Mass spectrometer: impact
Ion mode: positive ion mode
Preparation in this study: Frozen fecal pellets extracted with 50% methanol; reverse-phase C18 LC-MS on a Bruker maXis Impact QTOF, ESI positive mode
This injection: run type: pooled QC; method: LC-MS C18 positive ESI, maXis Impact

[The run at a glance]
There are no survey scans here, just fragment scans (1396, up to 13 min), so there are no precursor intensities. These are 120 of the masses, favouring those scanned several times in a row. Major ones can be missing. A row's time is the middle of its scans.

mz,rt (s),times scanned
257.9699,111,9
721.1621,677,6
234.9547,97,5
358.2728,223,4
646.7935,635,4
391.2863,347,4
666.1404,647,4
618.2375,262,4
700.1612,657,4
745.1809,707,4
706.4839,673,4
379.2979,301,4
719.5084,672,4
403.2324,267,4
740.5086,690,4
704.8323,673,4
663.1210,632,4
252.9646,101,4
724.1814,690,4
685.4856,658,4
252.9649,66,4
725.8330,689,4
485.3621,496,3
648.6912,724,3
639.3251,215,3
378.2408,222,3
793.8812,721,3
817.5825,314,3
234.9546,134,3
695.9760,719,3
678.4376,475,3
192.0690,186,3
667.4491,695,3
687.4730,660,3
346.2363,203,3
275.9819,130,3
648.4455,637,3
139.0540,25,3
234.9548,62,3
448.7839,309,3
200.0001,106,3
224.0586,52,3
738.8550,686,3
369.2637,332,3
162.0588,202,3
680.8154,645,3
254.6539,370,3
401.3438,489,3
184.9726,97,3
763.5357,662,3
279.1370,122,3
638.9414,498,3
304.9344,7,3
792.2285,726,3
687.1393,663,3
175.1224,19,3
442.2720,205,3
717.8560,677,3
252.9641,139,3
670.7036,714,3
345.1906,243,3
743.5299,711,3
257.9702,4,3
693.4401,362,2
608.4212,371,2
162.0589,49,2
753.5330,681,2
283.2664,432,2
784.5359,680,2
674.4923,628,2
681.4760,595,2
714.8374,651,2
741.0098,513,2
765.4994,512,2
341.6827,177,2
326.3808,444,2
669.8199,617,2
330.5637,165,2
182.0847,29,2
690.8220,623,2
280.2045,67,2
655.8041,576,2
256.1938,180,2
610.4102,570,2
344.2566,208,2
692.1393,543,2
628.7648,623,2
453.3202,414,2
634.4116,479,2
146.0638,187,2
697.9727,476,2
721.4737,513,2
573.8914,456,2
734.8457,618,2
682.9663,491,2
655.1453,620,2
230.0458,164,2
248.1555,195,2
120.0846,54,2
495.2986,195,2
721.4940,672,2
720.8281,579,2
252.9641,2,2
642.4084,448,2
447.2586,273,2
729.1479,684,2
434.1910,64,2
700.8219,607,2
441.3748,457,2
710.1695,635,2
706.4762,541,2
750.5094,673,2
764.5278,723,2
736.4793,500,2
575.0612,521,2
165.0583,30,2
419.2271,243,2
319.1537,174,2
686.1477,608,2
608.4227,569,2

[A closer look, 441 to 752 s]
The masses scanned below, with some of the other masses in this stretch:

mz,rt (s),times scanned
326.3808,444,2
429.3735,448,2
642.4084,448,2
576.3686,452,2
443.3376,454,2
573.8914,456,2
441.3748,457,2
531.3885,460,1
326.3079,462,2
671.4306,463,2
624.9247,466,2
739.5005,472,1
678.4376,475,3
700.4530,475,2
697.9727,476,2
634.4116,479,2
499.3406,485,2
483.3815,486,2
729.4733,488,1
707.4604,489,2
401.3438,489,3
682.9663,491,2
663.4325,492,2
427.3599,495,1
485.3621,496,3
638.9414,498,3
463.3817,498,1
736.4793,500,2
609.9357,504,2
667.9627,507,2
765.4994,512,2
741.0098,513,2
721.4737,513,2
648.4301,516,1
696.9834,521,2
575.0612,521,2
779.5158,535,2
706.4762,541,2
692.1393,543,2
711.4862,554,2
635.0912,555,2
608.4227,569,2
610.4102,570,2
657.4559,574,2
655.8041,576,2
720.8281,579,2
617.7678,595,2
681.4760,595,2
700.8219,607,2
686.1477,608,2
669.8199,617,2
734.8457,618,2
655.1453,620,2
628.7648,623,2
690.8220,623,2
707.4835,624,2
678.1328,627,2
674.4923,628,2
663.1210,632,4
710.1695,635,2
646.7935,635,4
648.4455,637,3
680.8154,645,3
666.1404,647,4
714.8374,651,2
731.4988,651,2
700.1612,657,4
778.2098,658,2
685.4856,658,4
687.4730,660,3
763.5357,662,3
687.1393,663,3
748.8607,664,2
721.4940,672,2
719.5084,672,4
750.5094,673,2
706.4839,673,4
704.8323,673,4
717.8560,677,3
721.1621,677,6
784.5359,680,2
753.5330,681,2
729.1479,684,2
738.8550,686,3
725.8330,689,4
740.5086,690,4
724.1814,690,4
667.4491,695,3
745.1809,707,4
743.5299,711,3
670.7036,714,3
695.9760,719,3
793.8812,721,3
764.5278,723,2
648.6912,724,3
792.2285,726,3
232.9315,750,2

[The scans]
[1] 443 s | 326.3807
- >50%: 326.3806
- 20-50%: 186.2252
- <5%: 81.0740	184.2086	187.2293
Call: Tentative composition C22H48N+. A better scan would help confirm this.

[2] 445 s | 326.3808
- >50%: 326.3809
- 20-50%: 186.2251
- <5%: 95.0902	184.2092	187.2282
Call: The ion is C22H48N+. A better scan would help confirm this.

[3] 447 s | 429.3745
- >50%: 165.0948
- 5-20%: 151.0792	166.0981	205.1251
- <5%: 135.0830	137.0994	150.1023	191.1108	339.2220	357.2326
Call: Tentative composition C29H49O2+. A better scan would help confirm this. Some main peaks are unassigned, so the spectrum may be mixed.

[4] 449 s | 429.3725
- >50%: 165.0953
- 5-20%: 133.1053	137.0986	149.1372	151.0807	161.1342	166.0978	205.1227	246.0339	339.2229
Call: Tentative composition C29H49O2+. A better scan would help confirm this. Some main peaks are unassigned, so the spectrum may be mixed.

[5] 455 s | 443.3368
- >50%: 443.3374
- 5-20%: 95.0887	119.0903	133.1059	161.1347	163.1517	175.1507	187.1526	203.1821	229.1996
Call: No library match. No confident formula.

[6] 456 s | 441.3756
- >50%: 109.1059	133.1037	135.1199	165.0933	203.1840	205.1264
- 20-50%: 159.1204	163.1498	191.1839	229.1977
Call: The ion is C30H49O2+. A better scan would help confirm this. Some main peaks are unassigned, so the spectrum may be mixed.

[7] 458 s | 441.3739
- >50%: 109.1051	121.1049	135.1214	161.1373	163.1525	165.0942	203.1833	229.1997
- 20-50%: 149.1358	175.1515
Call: The ion is C30H49O2+. A better scan would help confirm this. Some main peaks are unassigned, so the spectrum may be mixed.

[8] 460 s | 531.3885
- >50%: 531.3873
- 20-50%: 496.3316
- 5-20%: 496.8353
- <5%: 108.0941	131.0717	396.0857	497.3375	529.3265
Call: Tentative composition C27H56NaO8+. Another ion of the same compound would help confirm this.

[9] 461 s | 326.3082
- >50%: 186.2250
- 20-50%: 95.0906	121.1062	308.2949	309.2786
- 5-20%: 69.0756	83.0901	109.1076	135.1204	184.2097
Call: C20H40NO2+; most likely C20H39NO2 as [M+H]+. No structure assigned.

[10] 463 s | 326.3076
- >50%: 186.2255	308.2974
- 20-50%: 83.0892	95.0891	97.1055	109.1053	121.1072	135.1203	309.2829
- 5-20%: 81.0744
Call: The ion is C20H40NO2+. A better scan would help confirm this.

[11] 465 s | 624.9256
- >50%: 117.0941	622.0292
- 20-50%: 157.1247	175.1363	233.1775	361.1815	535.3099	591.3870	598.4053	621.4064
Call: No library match. No confident formula.

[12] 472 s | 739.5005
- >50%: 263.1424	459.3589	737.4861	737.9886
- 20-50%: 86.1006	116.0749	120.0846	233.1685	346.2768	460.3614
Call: Tentative composition C42H67N4O7+. A better scan would help confirm this.

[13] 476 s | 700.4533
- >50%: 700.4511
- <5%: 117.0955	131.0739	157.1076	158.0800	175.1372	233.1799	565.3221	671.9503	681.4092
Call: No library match. No confident formula.

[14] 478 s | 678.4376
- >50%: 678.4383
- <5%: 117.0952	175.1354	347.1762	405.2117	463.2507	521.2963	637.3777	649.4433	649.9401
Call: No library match. No confident formula.

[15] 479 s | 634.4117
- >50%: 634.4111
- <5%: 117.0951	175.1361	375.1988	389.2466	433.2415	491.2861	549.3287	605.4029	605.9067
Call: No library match. No confident formula.

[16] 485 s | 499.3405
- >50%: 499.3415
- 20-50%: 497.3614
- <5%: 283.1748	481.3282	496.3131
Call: Tentative composition C29H48NaO5+. A better scan would help confirm this.

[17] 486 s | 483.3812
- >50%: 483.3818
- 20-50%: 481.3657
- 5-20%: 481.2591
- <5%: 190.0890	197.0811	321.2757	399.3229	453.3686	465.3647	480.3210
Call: Tentative composition C30H52NaO3+. A better scan would help confirm this.

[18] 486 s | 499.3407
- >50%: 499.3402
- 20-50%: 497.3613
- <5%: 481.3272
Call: Tentative composition C29H48NaO5+. A better scan would help confirm this.

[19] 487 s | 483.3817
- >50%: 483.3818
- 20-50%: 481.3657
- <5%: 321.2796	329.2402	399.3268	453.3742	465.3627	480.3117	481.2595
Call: Tentative composition C30H52NaO3+. A better scan would help confirm this.

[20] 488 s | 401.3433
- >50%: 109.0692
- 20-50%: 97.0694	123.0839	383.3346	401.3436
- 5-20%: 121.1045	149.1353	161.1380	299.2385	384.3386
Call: C27H45O2+; most likely C27H44O2 as [M+H]+. No structure assigned. Some main peaks are unassigned, so the spectrum may be mixed.

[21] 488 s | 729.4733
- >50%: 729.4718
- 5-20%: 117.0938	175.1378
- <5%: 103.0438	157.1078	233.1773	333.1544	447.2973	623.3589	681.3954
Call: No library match. No confident formula.

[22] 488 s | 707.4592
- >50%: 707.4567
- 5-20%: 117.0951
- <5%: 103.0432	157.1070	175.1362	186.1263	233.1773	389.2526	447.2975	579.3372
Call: Tentative composition C34H68NaO13+. A better scan would help confirm this.

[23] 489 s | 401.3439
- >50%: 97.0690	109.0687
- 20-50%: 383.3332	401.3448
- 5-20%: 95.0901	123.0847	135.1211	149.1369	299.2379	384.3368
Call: C27H45O2+; most likely C27H44O2 as [M+H]+. No structure assigned. Some main peaks are unassigned, so the spectrum may be mixed.

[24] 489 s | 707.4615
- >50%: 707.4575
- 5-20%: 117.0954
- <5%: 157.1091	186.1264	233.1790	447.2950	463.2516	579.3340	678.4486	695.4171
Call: Tentative composition C34H68NaO13+. A better scan would help confirm this.

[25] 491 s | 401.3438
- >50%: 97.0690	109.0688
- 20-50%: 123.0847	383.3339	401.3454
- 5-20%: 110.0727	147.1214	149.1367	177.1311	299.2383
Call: C27H45O2+; most likely C27H44O2 as [M+H]+. No structure assigned. Some main peaks are unassigned, so the spectrum may be mixed.

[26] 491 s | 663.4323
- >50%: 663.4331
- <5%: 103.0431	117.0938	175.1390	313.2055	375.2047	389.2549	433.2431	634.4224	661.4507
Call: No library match. No confident formula.

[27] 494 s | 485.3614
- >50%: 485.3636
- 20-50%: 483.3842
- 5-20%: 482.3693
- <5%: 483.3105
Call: The ion is C29H50NaO4+. Another ion of the same compound would help confirm this.

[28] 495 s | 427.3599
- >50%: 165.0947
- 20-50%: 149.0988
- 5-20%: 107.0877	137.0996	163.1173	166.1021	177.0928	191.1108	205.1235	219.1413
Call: Tentative composition C29H47O2+. A better scan would help confirm this. Some main peaks are unassigned, so the spectrum may be mixed.

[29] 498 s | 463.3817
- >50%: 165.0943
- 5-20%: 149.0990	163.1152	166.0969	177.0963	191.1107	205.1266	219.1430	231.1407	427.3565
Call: Tentative composition C29H51O4+. Another ion of the same compound would help confirm this. Some main peaks are unassigned, so the spectrum may be mixed.

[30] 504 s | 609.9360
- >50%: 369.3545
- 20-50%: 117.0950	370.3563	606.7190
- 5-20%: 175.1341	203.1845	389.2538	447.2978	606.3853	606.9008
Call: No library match. No confident formula.

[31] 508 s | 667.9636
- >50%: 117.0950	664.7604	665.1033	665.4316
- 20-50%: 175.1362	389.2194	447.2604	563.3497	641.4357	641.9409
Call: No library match. No confident formula.

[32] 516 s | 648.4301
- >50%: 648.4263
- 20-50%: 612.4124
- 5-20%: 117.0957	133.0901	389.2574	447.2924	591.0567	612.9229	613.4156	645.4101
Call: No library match. No confident formula. Neutral losses: 2 H2O to 612.4124.

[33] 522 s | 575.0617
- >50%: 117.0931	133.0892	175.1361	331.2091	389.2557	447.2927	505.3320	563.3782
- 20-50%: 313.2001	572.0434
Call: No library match. No confident formula.

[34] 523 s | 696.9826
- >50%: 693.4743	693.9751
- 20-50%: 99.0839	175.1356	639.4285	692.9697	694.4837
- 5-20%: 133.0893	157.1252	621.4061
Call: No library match. No confident formula.

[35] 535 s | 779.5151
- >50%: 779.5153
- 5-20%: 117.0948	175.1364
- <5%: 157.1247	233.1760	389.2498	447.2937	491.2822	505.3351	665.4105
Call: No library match. No confident formula.

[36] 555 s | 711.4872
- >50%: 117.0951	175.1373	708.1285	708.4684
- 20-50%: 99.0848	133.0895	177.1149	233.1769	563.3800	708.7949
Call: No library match. No confident formula.

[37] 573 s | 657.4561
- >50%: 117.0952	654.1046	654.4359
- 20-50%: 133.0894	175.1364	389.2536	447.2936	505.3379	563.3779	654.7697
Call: Tentative composition C34H66NaO10+. The call may need more than this one scan. Some main peaks are unassigned, so the spectrum may be mixed.

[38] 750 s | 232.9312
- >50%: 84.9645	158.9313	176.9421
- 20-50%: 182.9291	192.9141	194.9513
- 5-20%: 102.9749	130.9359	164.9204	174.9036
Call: Reads as inorganic or metal-containing ion. (p = 0.80)

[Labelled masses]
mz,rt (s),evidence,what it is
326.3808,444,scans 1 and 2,tentatively C22H48N+
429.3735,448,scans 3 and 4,tentatively C29H49O2+ (the spectrum may be mixed)
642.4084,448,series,"likely a PEG-type polymer or detergent, in a series 44.026 Da apart in neutral mass"
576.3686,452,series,"likely a PEG-type polymer or detergent, in a series 44.026 Da apart in neutral mass"
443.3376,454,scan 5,unlabelled
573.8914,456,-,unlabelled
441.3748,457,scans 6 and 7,probably C30H49O2+ (the spectrum may be mixed)
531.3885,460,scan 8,tentatively C27H56NaO8+
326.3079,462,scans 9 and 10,probably C20H39NO2 [M+H]+
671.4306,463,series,"likely a PEG-type polymer or detergent, in a series 44.026 Da apart in neutral mass"
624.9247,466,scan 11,unlabelled
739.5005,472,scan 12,tentatively C42H67N4O7+
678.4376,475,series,"likely a PEG-type polymer or detergent, in a series 44.026 Da apart in neutral mass"
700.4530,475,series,"likely a PEG-type polymer or detergent, in a series 44.026 Da apart in neutral mass"
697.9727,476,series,"likely a PEG-type polymer or detergent, in a series 44.026 Da apart in neutral mass"
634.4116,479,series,"likely a PEG-type polymer or detergent, in a series 44.026 Da apart in neutral mass"
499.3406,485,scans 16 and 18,tentatively C29H48NaO5+
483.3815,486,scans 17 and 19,tentatively C30H52NaO3+
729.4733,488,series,"likely a PEG-type polymer or detergent, in a series 44.026 Da apart in neutral mass"
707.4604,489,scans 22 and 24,"tentatively C34H68NaO13+, in a PEG-type series, so probably a contaminant"
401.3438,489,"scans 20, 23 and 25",probably C27H44O2 [M+H]+ (the spectrum may be mixed)
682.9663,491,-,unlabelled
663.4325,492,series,"likely a PEG-type polymer or detergent, in a series 44.026 Da apart in neutral mass"
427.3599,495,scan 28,tentatively C29H47O2+ (the spectrum may be mixed)
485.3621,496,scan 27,probably C29H50NaO4+
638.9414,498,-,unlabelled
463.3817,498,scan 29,tentatively C29H51O4+ (the spectrum may be mixed)
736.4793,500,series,"likely a PEG-type polymer or detergent, in a series 44.026 Da apart in neutral mass"
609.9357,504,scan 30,unlabelled
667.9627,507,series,"likely a PEG-type polymer or detergent, in a series 44.026 Da apart in neutral mass"
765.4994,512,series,"likely a PEG-type polymer or detergent, in a series 44.026 Da apart in neutral mass"
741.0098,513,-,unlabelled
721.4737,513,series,"likely a PEG-type polymer or detergent, in a series 44.026 Da apart in neutral mass"
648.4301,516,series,"likely a PEG-type polymer or detergent, in a series 44.026 Da apart in neutral mass"
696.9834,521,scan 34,unlabelled
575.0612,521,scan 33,unlabelled
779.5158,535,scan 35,unlabelled
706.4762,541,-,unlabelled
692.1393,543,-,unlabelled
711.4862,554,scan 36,unlabelled
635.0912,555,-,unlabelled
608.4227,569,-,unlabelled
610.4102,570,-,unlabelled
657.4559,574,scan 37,"tentatively C34H66NaO10+ (the spectrum may be mixed), in a PEG-type series, so probably a contaminant"
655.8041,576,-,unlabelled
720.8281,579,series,"likely a PEG-type polymer or detergent, in a series 44.026 Da apart in neutral mass"
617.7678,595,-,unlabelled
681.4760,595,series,"likely a PEG-type polymer or detergent, in a series 44.026 Da apart in neutral mass"
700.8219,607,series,"likely a PEG-type polymer or detergent, in a series 44.026 Da apart in neutral mass"
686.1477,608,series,"likely a PEG-type polymer or detergent, in a series 44.026 Da apart in neutral mass"
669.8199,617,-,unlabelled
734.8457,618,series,"likely a PEG-type polymer or detergent, in a series 44.026 Da apart in neutral mass"
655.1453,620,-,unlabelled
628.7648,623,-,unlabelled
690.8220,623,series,"likely a PEG-type polymer or detergent, in a series 44.026 Da apart in neutral mass"
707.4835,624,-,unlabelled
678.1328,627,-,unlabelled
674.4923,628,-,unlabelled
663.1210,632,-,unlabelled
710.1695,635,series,"likely a PEG-type polymer or detergent, in a series 44.026 Da apart in neutral mass"
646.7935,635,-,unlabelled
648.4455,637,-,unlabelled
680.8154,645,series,"likely a PEG-type polymer or detergent, in a series 44.026 Da apart in neutral mass"
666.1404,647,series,"likely a PEG-type polymer or detergent, in a series 44.026 Da apart in neutral mass"
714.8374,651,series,"likely a PEG-type polymer or detergent, in a series 44.026 Da apart in neutral mass"
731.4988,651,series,"likely a PEG-type polymer or detergent, in a series 44.026 Da apart in neutral mass"
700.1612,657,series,"likely a PEG-type polymer or detergent, in a series 44.026 Da apart in neutral mass"
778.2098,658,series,"likely a PEG-type polymer or detergent, in a series 44.026 Da apart in neutral mass"
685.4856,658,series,"likely a PEG-type polymer or detergent, in a series 44.026 Da apart in neutral mass"
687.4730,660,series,"likely a PEG-type polymer or detergent, in a series 44.026 Da apart in neutral mass"
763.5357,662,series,"likely a PEG-type polymer or detergent, in a series 44.026 Da apart in neutral mass"
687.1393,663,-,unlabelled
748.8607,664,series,"likely a PEG-type polymer or detergent, in a series 44.026 Da apart in neutral mass"
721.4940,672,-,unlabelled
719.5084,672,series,"likely a PEG-type polymer or detergent, in a series 44.026 Da apart in neutral mass"
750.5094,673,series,"likely a PEG-type polymer or detergent, in a series 44.026 Da apart in neutral mass"
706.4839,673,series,"likely a PEG-type polymer or detergent, in a series 44.026 Da apart in neutral mass"
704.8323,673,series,"likely a PEG-type polymer or detergent, in a series 44.026 Da apart in neutral mass"
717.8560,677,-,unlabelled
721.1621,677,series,"likely a PEG-type polymer or detergent, in a series 44.026 Da apart in neutral mass"
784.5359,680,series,"likely a PEG-type polymer or detergent, in a series 44.026 Da apart in neutral mass"
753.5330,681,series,"likely a PEG-type polymer or detergent, in a series 44.026 Da apart in neutral mass"
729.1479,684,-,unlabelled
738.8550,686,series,"likely a PEG-type polymer or detergent, in a series 44.026 Da apart in neutral mass"
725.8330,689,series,"likely a PEG-type polymer or detergent, in a series 44.026 Da apart in neutral mass"
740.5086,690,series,"likely a PEG-type polymer or detergent, in a series 44.026 Da apart in neutral mass"
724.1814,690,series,"likely a PEG-type polymer or detergent, in a series 44.026 Da apart in neutral mass"
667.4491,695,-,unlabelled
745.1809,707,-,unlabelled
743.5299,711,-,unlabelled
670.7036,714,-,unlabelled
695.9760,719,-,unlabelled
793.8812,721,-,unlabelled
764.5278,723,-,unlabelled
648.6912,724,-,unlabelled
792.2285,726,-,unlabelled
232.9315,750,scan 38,probably an inorganic or metal-containing ion